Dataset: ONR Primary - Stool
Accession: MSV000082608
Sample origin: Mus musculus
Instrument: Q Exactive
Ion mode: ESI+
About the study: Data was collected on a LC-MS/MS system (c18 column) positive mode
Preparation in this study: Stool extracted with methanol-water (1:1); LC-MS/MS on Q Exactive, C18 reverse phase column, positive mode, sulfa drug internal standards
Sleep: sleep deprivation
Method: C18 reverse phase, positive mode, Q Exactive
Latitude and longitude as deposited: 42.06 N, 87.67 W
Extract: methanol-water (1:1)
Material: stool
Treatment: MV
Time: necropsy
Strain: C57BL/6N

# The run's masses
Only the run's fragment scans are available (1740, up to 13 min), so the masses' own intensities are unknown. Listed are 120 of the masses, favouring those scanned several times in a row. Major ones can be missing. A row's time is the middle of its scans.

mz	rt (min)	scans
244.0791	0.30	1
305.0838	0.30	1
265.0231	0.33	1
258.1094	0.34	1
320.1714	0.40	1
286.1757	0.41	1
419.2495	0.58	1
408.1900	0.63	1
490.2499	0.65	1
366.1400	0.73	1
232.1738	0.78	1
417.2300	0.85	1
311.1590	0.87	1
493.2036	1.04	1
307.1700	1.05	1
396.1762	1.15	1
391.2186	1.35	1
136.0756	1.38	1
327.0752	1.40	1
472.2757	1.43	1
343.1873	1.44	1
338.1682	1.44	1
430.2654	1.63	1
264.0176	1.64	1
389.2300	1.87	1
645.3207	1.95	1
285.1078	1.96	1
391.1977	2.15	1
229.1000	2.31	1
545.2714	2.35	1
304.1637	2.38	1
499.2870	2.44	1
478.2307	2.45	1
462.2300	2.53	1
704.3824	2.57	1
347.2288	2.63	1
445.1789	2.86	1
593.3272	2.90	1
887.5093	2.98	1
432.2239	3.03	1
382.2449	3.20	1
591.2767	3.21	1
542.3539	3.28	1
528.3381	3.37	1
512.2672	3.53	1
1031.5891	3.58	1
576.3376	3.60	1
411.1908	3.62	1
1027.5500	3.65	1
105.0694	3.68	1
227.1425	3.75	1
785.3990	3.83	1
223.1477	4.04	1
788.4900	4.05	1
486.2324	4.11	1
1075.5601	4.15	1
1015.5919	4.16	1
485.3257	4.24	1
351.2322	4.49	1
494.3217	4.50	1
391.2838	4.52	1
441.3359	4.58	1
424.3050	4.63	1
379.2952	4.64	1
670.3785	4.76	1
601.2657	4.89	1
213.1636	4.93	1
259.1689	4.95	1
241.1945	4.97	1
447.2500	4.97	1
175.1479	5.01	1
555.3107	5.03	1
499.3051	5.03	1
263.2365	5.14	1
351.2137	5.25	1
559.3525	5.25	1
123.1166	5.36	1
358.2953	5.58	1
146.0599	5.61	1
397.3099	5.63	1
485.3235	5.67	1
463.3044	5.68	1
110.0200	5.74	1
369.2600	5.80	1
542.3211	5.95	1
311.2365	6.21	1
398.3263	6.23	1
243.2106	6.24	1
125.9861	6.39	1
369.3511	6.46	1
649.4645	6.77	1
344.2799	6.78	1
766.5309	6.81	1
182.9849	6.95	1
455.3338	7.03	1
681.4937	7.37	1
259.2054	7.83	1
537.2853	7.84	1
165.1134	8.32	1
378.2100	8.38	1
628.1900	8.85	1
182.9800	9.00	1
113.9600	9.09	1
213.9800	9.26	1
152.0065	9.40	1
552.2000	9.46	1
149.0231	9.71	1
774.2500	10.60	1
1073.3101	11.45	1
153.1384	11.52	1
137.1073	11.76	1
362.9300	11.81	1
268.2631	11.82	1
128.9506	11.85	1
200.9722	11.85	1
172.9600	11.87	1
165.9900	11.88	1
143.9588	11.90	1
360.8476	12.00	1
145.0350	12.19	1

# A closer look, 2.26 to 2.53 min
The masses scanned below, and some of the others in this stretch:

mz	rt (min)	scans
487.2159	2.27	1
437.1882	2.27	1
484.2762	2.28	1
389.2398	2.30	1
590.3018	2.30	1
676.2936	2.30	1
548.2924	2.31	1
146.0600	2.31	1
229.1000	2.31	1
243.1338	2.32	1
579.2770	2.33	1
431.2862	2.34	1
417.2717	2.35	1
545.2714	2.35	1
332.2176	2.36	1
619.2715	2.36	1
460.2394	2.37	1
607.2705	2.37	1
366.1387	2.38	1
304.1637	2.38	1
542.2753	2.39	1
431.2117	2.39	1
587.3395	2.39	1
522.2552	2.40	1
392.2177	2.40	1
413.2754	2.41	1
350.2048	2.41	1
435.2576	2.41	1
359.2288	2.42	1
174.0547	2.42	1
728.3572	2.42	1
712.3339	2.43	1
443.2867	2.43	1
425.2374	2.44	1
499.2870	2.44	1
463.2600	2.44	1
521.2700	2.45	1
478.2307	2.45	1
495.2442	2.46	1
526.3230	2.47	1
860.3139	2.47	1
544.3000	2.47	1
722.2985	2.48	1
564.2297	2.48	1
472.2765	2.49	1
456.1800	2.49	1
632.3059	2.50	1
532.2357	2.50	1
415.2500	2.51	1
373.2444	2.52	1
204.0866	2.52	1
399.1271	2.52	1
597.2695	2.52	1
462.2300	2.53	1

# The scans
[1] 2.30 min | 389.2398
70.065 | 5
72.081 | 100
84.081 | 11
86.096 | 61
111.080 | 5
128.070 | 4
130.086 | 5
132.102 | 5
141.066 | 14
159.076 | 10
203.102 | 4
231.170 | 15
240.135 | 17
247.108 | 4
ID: Fragments with one fitting formula: 159.076 C6H11N2O3+, 141.066 C6H9N2O2+, 86.096 C5H12N+, 84.081 C5H10N+, 72.081 C4H10N+. Possible markers: 86.096 (leucine or isoleucine immonium).

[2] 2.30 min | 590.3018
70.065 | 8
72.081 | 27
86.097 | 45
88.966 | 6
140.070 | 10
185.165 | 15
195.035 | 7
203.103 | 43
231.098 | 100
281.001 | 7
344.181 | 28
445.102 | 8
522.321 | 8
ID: Fragments with one fitting formula: 140.070 C7H10NO2+, 86.097 C5H12N+, 72.081 C4H10N+, 70.065 C4H8N+. Possible markers: 86.097 (leucine or isoleucine immonium).

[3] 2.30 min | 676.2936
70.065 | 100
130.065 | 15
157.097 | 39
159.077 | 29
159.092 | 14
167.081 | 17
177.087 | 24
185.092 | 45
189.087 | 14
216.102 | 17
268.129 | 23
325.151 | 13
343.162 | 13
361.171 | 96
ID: Fragments: 216.102 C13H14NO2+, 185.092 C8H13N2O3+, 177.087 C6H13N2O4+, 159.077 C6H11N2O3+, 157.097 C7H13N2O2+, 70.065 C4H8N+. C30H42N7O11+; most likely C30H41N7O11 as [M+H]+. No structure assigned. Estimated probability 0.92. Likely class: Polypeptides.

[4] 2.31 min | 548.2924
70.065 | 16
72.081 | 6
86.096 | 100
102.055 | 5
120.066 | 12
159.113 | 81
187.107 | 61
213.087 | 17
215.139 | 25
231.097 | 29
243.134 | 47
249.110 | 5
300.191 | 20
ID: Fragments: 159.113 C7H15N2O2+, 86.096 C5H12N+. C23H42N5O10+; most likely C23H41N5O10 as [M+H]+. No structure assigned. Estimated probability 0.92. Likely class: Carboxylic acids and derivatives.
Ranked candidates for C23H41N5O10 [M+H]+:
- 14% CC(C)CC(NC(=O)C(NC(=O)C(N)CO)C(C)C)C(=O)NC(CCC(=O)O)C(=O)NC(C(=O)O)C(C)O (in silico)
- 86% not listed

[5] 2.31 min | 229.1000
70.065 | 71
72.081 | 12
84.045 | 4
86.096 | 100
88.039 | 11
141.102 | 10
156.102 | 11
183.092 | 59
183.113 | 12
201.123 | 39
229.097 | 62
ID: Fragments with one fitting formula: 156.102 C8H14NO2+, 88.039 C3H6NO2+, 86.096 C5H12N+, 72.081 C4H10N+, 70.065 C4H8N+. Possible markers: 86.096 (leucine or isoleucine immonium), 70.065 (proline immonium).

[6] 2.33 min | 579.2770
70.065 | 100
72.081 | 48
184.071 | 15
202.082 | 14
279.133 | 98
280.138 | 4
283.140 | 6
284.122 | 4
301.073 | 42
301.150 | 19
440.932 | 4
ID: Fragments with one fitting formula: 72.081 C4H10N+, 70.065 C4H8N+. Possible markers: 70.065 (proline immonium).

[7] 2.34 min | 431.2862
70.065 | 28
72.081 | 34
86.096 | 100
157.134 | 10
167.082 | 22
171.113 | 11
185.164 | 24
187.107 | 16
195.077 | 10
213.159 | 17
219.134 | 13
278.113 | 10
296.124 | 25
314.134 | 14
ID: Ion formula probably C20H39N4O6+. This ion alone may not settle the call. Estimated probability 0.90.

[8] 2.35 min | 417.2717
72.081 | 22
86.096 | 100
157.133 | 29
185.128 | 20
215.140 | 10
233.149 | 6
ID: Assigned product ions: 157.133 C8H17N2O+, 86.096 C5H12N+, 72.081 C4H10N+. C19H37N4O6+; most likely C19H36N4O6 as [M+H]+. No structure assigned. Estimated probability 0.98. Likely class: Polypeptides.

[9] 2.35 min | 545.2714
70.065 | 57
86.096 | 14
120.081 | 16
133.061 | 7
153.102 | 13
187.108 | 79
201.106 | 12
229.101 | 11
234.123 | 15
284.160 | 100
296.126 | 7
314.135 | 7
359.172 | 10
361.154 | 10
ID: Assigned product ions: 284.160 C13H22N3O4+, 234.123 C12H16N3O2+, 187.108 C8H15N2O3+, 120.081 C8H10N+, 86.096 C5H12N+, 70.065 C4H8N+. C26H37N6O7+; most likely C26H36N6O7 as [M+H]+. No structure assigned. Estimated probability 0.96.
Ranked candidates for C26H36N6O7 [M+H]+:
- 22% CC(NC(=O)C1CCCN1C(=O)C1CCCN1C(=O)C(Cc1ccccc1)NC(=O)C(N)CC(N)=O)C(=O)O (in silico)
- 78% not listed

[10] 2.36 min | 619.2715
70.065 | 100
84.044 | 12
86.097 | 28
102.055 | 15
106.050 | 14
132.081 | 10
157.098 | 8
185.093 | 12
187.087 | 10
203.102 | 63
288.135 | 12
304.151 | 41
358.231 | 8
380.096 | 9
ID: Peaks explained: 203.102 C8H15N2O4+, 70.065 C4H8N+. Ion formula probably C28H39N6O10+. Estimated probability 0.66.
Ranked candidates for C28H38N6O10 [M+H]+:
- 8% CC(O)C(NC(=O)C(N)CCC(=O)O)C(=O)NC(Cc1c[nH]c2ccccc12)C(=O)N1CCCC1C(=O)NC(CO)C(=O)O (in silico)
- 4% CC(=O)NC(Cc1ccc(O)cc1)C(=O)N1CCCC1C(=O)N1CC(O)CC1C(=O)NCC(=O)NC(C)C(=O)NCC(=O)O
- 88% not listed

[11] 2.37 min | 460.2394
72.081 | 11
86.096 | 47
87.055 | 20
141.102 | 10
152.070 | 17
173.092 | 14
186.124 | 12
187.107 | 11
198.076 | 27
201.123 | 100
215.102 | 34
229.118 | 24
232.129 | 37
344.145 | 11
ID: C19H34N5O8+; most likely C19H33N5O8 as [M+H]+. No structure assigned. Estimated probability 0.93.

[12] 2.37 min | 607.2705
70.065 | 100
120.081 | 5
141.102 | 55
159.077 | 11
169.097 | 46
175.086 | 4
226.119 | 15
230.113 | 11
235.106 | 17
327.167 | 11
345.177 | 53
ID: Fragments with one fitting formula: 169.097 C8H13N2O2+, 159.077 C6H11N2O3+, 141.102 C7H13N2O+, 120.081 C8H10N+, 70.065 C4H8N+. Possible markers: 70.065 (proline immonium).

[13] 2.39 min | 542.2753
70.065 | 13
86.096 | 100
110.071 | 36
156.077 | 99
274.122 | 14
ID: Fragments with one fitting formula: 156.077 C6H10N3O2+, 110.071 C5H8N3+, 86.096 C5H12N+, 70.065 C4H8N+. Possible markers: 110.071 (histidine immonium), 86.096 (leucine or isoleucine immonium).

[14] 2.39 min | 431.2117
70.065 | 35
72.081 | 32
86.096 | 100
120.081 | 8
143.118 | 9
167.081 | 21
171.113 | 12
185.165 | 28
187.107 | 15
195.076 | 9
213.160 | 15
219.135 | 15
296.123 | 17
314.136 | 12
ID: Fragments with one fitting formula: 171.113 C8H15N2O2+, 167.081 C8H11N2O2+, 86.096 C5H12N+, 72.081 C4H10N+, 70.065 C4H8N+. Possible markers: 86.096 (leucine or isoleucine immonium), 70.065 (proline immonium).

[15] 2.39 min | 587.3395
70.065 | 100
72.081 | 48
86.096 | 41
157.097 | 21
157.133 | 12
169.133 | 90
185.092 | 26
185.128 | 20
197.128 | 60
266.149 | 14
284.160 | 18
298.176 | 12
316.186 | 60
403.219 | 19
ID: Fragments: 169.133 C9H17N2O+, 70.065 C4H8N+. C26H47N6O9+; most likely C26H46N6O9 as [M+H]+. No structure assigned. Estimated probability 0.99. Likely class: Polypeptides.

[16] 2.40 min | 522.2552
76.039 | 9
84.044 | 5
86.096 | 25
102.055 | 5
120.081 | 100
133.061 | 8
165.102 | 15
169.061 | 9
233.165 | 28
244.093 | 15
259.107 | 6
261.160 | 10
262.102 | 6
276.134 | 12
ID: Peaks explained: 276.134 C14H18N3O3+, 244.093 C9H14N3O5+, 233.165 C14H21N2O+, 165.102 C9H13N2O+, 120.081 C8H10N+, 86.096 C5H12N+. Ion formula C24H36N5O8+; adduct and structure open. Estimated probability 1.00. Likely class: Polypeptides.

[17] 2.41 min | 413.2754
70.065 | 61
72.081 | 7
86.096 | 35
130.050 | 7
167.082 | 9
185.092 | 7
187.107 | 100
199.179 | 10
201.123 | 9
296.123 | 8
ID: Assigned ions: 201.123 C9H17N2O3+, 199.179 C11H23N2O+, 187.107 C8H15N2O3+, 167.082 C8H11N2O2+, 86.096 C5H12N+, 70.065 C4H8N+. [M+H]+ of C20H36N4O5; a weak lead is CCC(C)C(NC(=O)C(N)CC(C)C)C(=O)N1CCCC1C(=O)NC(C)C(=O)O or something close to it. Estimated probability 0.52. Likely class: Polypeptides.
Ranked candidates for C20H36N4O5 [M+H]+:
- 18% CCC(C)C(NC(=O)C(N)CC(C)C)C(=O)N1CCCC1C(=O)NC(C)C(=O)O
- 6% CCC(C)C(N)C(=O)NC(C(=O)N1CCCC1C(=O)NC(C)C(=O)O)C(C)CC (in silico)
- 76% not listed

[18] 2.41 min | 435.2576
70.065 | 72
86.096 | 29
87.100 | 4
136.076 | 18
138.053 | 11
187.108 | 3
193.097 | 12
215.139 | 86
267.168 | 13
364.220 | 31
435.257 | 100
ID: Elutes with scan 17, and together they fit one molecule, C20H36N4O5, as [M+H]+ there and [M+Na]+ here. [M+Na]+ of C20H36N4O5; a weak lead is CCC(C)C(NC(=O)C(N)CC(C)C)C(=O)N1CCCC1C(=O)NC(C)C(=O)O or something close to it. Estimated probability 0.52. Likely class: Polypeptides. This ion alone may not settle the call.

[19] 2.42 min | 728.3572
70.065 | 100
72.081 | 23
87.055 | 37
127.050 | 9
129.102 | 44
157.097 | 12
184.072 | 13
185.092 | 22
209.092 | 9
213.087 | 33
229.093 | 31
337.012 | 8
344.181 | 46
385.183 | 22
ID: Fragments with one fitting formula: 157.097 C7H13N2O2+, 129.102 C6H13N2O+, 87.055 C3H7N2O+, 72.081 C4H10N+, 70.065 C4H8N+. Possible markers: 70.065 (proline immonium).

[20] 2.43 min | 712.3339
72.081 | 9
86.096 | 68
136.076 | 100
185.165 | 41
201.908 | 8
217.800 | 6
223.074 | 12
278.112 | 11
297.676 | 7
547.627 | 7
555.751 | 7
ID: Fragments with one fitting formula: 136.076 C8H10NO+, 86.096 C5H12N+, 72.081 C4H10N+. Possible markers: 136.076 (tyrosine immonium), 86.096 (leucine or isoleucine immonium).

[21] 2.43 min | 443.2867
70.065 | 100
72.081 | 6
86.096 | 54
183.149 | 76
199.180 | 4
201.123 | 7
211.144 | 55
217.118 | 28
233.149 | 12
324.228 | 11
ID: Fragments: 211.144 C11H19N2O2+, 183.149 C10H19N2O+, 70.065 C4H8N+. C21H39N4O6+; most likely C21H38N4O6 as [M+H]+. No structure assigned. Estimated probability 0.96. Likely class: Polypeptides.
Ranked candidates for C21H38N4O6 [M+H]+:
- 6% CCC(C)C(N)C(=O)N1CCCC1C(=O)NC(C(=O)NC(C(=O)O)C(C)O)C(C)CC (in silico)
- 4% CCC(C)C(N)C(=O)N1CCCC1C(=O)NC(CC(C)C)C(=O)NC(C(=O)O)C(C)O (in silico)
- 90% not listed

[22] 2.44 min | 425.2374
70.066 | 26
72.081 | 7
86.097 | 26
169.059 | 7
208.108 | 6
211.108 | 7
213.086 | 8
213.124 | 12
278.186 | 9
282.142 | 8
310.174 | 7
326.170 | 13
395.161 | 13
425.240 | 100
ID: Fragments with one fitting formula: 86.097 C5H12N+, 72.081 C4H10N+, 70.066 C4H8N+. Possible markers: 86.097 (leucine or isoleucine immonium), 70.066 (proline immonium).

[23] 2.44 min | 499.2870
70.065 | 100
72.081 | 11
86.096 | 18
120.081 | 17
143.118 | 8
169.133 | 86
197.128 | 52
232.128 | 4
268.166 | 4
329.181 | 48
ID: Tentative formulas, best first: C22H39N6O7+, score 0.20. Fragments with one fitting formula: 169.133 C9H17N2O+, 120.081 C8H10N+, 86.096 C5H12N+, 72.081 C4H10N+, 70.065 C4H8N+. Possible markers: 120.081 (phenylalanine immonium), 86.096 (leucine or isoleucine immonium), 70.065 (proline immonium).

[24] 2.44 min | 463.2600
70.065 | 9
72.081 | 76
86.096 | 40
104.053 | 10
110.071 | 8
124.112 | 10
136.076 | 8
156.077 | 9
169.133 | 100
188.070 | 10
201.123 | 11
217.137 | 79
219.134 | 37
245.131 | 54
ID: Fragment formulas: 217.137 C10H21N2OS+, 169.133 C9H17N2O+, 72.081 C4H10N+. C20H39N4O6S+; most likely C20H38N4O6S as [M+H]+. No structure assigned. Estimated probability 0.94. Likely class: Carboxylic acids and derivatives.

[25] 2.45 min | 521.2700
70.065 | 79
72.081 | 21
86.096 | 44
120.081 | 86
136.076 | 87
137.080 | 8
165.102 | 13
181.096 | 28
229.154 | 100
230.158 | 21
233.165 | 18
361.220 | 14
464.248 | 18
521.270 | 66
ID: Fragments with one fitting formula: 136.076 C8H10NO+, 120.081 C8H10N+, 86.096 C5H12N+, 72.081 C4H10N+, 70.065 C4H8N+. Possible markers: 136.076 (tyrosine immonium), 120.081 (phenylalanine immonium), 86.096 (leucine or isoleucine immonium).

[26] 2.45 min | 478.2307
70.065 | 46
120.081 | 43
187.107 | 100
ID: Assigned ions: 187.107 C8H15N2O3+, 120.081 C8H10N+, 70.065 C4H8N+. Ion formula C22H32N5O7+; adduct and structure open. Estimated probability 0.94. Likely class: Polypeptides.

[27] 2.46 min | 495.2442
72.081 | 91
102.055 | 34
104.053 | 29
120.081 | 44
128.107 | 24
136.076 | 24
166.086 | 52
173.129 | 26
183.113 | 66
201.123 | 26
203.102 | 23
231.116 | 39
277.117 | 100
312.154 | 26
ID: Assigned product ions: 277.117 C14H17N2O4+, 183.113 C9H15N2O2+, 166.086 C9H12NO2+, 120.081 C8H10N+, 102.055 C4H8NO2+, 72.081 C4H10N+. C23H35N4O8+; most likely C23H34N4O8 as [M+H]+. No structure assigned. Estimated probability 0.98.
Ranked candidates for C23H34N4O8 [M+H]+:
- 19% CC(C)C(N)C(=O)NC(C(=O)NC(CCC(=O)O)C(=O)NC(Cc1ccccc1)C(=O)O)C(C)O (in silico)
- 81% not listed

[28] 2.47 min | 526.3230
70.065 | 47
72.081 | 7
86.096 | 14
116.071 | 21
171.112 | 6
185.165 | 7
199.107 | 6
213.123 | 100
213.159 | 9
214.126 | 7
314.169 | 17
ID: Assigned product ions: 213.159 C11H21N2O2+, 213.123 C10H17N2O3+, 185.165 C10H21N2O+, 116.071 C5H10NO2+, 86.096 C5H12N+, 70.065 C4H8N+. C25H44N5O7+; most likely C25H43N5O7 as [M+H]+. No structure assigned. Estimated probability 0.93.
Ranked candidates for C25H43N5O7 [M+H]+:
- 9% CCC(C)C(NC(=O)C(CO)NC(=O)C(N)CC(C)C)C(=O)N1CCCC1C(=O)N1CCCC1C(=O)O
- 8% CC(C)CC(NC(=O)C(NC(=O)C(N)C(C)C)C(C)O)C(=O)N1CCCC1C(=O)N1CCCC1C(=O)O (in silico)
- 83% not listed

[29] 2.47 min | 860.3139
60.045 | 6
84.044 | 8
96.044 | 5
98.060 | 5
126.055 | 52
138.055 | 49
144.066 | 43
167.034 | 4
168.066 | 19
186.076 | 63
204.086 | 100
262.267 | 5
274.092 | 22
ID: Assigned ions: 204.086 C8H14NO5+, 186.076 C8H12NO4+, 126.055 C6H8NO2+. [M+H-H2O]+ of C33H55N3O24; a weak lead is CC(=O)NC1C(OCC2OC(O)C(NC(C)=O)C(OC3OC(COC4(C(=O)O)CC(O)C(NC(C)=O)C(C(O)C(O)CO)O4)C(O)C(O)C3O)C2O)OC(CO)C(O)C1O or something close to it. Estimated probability 0.51.

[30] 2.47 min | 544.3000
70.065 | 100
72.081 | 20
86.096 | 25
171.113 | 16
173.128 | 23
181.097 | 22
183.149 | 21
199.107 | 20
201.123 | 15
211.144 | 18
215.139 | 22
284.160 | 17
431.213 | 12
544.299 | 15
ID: Tentative formulas, best first: C29H42N3O7+, score 0.09. Fragments with one fitting formula: 173.128 C8H17N2O2+, 171.113 C8H15N2O2+, 86.096 C5H12N+, 72.081 C4H10N+, 70.065 C4H8N+. Possible markers: 86.096 (leucine or isoleucine immonium), 70.065 (proline immonium).

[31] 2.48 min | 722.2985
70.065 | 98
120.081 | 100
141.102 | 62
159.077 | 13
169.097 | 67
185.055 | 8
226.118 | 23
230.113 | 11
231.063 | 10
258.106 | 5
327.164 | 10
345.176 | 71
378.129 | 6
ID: Fragments with one fitting formula: 169.097 C8H13N2O2+, 159.077 C6H11N2O3+, 141.102 C7H13N2O+, 120.081 C8H10N+, 70.065 C4H8N+. Possible markers: 120.081 (phenylalanine immonium), 70.065 (proline immonium).

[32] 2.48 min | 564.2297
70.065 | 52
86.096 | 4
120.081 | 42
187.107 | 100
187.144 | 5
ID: Assigned product ions: 187.107 C8H15N2O3+, 120.081 C8H10N+, 70.065 C4H8N+. Ion formula probably C25H34N5O10+. Estimated probability 0.59.
Ranked candidates for C25H33N5O10 [M+H]+:
- 11% CC(NC(=O)C1CCCN1C(=O)C(Cc1ccccc1)NC(=O)C(CC(=O)O)NC(=O)C(N)CC(=O)O)C(=O)O (in silico)
- 89% not listed

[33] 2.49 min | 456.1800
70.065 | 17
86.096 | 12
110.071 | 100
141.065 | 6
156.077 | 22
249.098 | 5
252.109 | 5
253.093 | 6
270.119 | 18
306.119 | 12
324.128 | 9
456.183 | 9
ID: Fragments with one fitting formula: 156.077 C6H10N3O2+, 141.065 C6H9N2O2+, 110.071 C5H8N3+, 86.096 C5H12N+, 70.065 C4H8N+. Possible markers: 110.071 (histidine immonium), 70.065 (proline immonium).

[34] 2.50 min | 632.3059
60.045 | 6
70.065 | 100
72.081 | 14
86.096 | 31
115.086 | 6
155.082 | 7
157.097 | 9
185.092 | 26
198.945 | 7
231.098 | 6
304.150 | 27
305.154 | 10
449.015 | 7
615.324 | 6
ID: Fragments with one fitting formula: 157.097 C7H13N2O2+, 115.086 C5H11N2O+, 86.096 C5H12N+, 72.081 C4H10N+, 70.065 C4H8N+. Possible markers: 86.096 (leucine or isoleucine immonium), 70.065 (proline immonium).

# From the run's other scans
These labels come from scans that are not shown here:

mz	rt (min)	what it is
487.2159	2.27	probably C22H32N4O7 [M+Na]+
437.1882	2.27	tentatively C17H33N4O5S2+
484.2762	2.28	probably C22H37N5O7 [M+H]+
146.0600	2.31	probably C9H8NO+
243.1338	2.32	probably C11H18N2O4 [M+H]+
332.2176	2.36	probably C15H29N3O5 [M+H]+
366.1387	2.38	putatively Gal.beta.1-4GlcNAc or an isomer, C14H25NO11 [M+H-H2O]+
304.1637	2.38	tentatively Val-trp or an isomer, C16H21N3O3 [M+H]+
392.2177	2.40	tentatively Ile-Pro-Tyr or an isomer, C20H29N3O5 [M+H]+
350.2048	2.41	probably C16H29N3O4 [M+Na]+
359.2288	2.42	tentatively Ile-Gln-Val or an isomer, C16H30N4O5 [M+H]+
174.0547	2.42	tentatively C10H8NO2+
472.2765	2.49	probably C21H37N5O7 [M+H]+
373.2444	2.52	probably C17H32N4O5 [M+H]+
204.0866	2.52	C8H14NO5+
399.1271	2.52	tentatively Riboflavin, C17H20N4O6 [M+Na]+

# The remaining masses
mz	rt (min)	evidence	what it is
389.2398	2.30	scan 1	no label
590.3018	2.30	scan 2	no label
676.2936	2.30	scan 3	probably C30H41N7O11 [M+H]+
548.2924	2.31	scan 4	probably C23H41N5O10 [M+H]+
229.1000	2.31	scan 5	no label
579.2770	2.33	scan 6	no label
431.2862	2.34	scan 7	tentatively C20H39N4O6+
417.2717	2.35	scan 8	probably C19H36N4O6 [M+H]+
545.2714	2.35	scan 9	probably C26H36N6O7 [M+H]+
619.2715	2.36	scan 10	tentatively C28H39N6O10+
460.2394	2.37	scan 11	probably C19H33N5O8 [M+H]+
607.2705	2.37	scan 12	no label
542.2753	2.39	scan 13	no label
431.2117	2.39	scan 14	no label
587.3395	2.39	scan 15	probably C26H46N6O9 [M+H]+
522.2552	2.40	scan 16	C24H36N5O8+
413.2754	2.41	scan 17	tentatively CCC(C)C(NC(=O)C(N)CC(C)C)C(=O)N1CCCC1C(=O)NC(C)C(=O)O or an isomer, C20H36N4O5 [M+H]+
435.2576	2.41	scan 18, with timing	probably [M+Na]+ of the molecule that gives 413.2754 (C20H36N4O5)
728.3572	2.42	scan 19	no label
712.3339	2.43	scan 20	no label
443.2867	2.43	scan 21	probably C21H38N4O6 [M+H]+
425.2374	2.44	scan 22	no label
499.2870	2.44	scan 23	no label
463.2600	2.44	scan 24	probably C20H38N4O6S [M+H]+
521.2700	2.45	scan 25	no label
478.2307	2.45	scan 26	C22H32N5O7+
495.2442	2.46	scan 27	probably C23H34N4O8 [M+H]+
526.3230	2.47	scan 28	probably C25H43N5O7 [M+H]+
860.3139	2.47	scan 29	tentatively CC(=O)NC1C(OCC2OC(O)C(NC(C)=O)C(OC3OC(COC4(C(=O)O)CC(O)C(NC(C)=O)C(C(O)C(O)CO)O4)C(O)C(O)C3O)C2O)OC(CO)C(O)C1O or an isomer, C33H55N3O24 [M+H-H2O]+
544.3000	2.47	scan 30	no label
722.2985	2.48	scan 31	no label
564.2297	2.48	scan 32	tentatively C25H34N5O10+
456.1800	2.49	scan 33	no label
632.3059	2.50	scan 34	no label
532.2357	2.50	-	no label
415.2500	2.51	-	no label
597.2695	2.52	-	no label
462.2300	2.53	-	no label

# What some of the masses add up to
- At 2.41 min, 2 masses probably come from one molecule, tentatively CCC(C)C(NC(=O)C(N)CC(C)C)C(=O)N1CCCC1C(=O)NC(C)C(=O)O or an isomer (C20H36N4O5): 413.2754 [M+H]+ and 435.2576 [M+Na]+.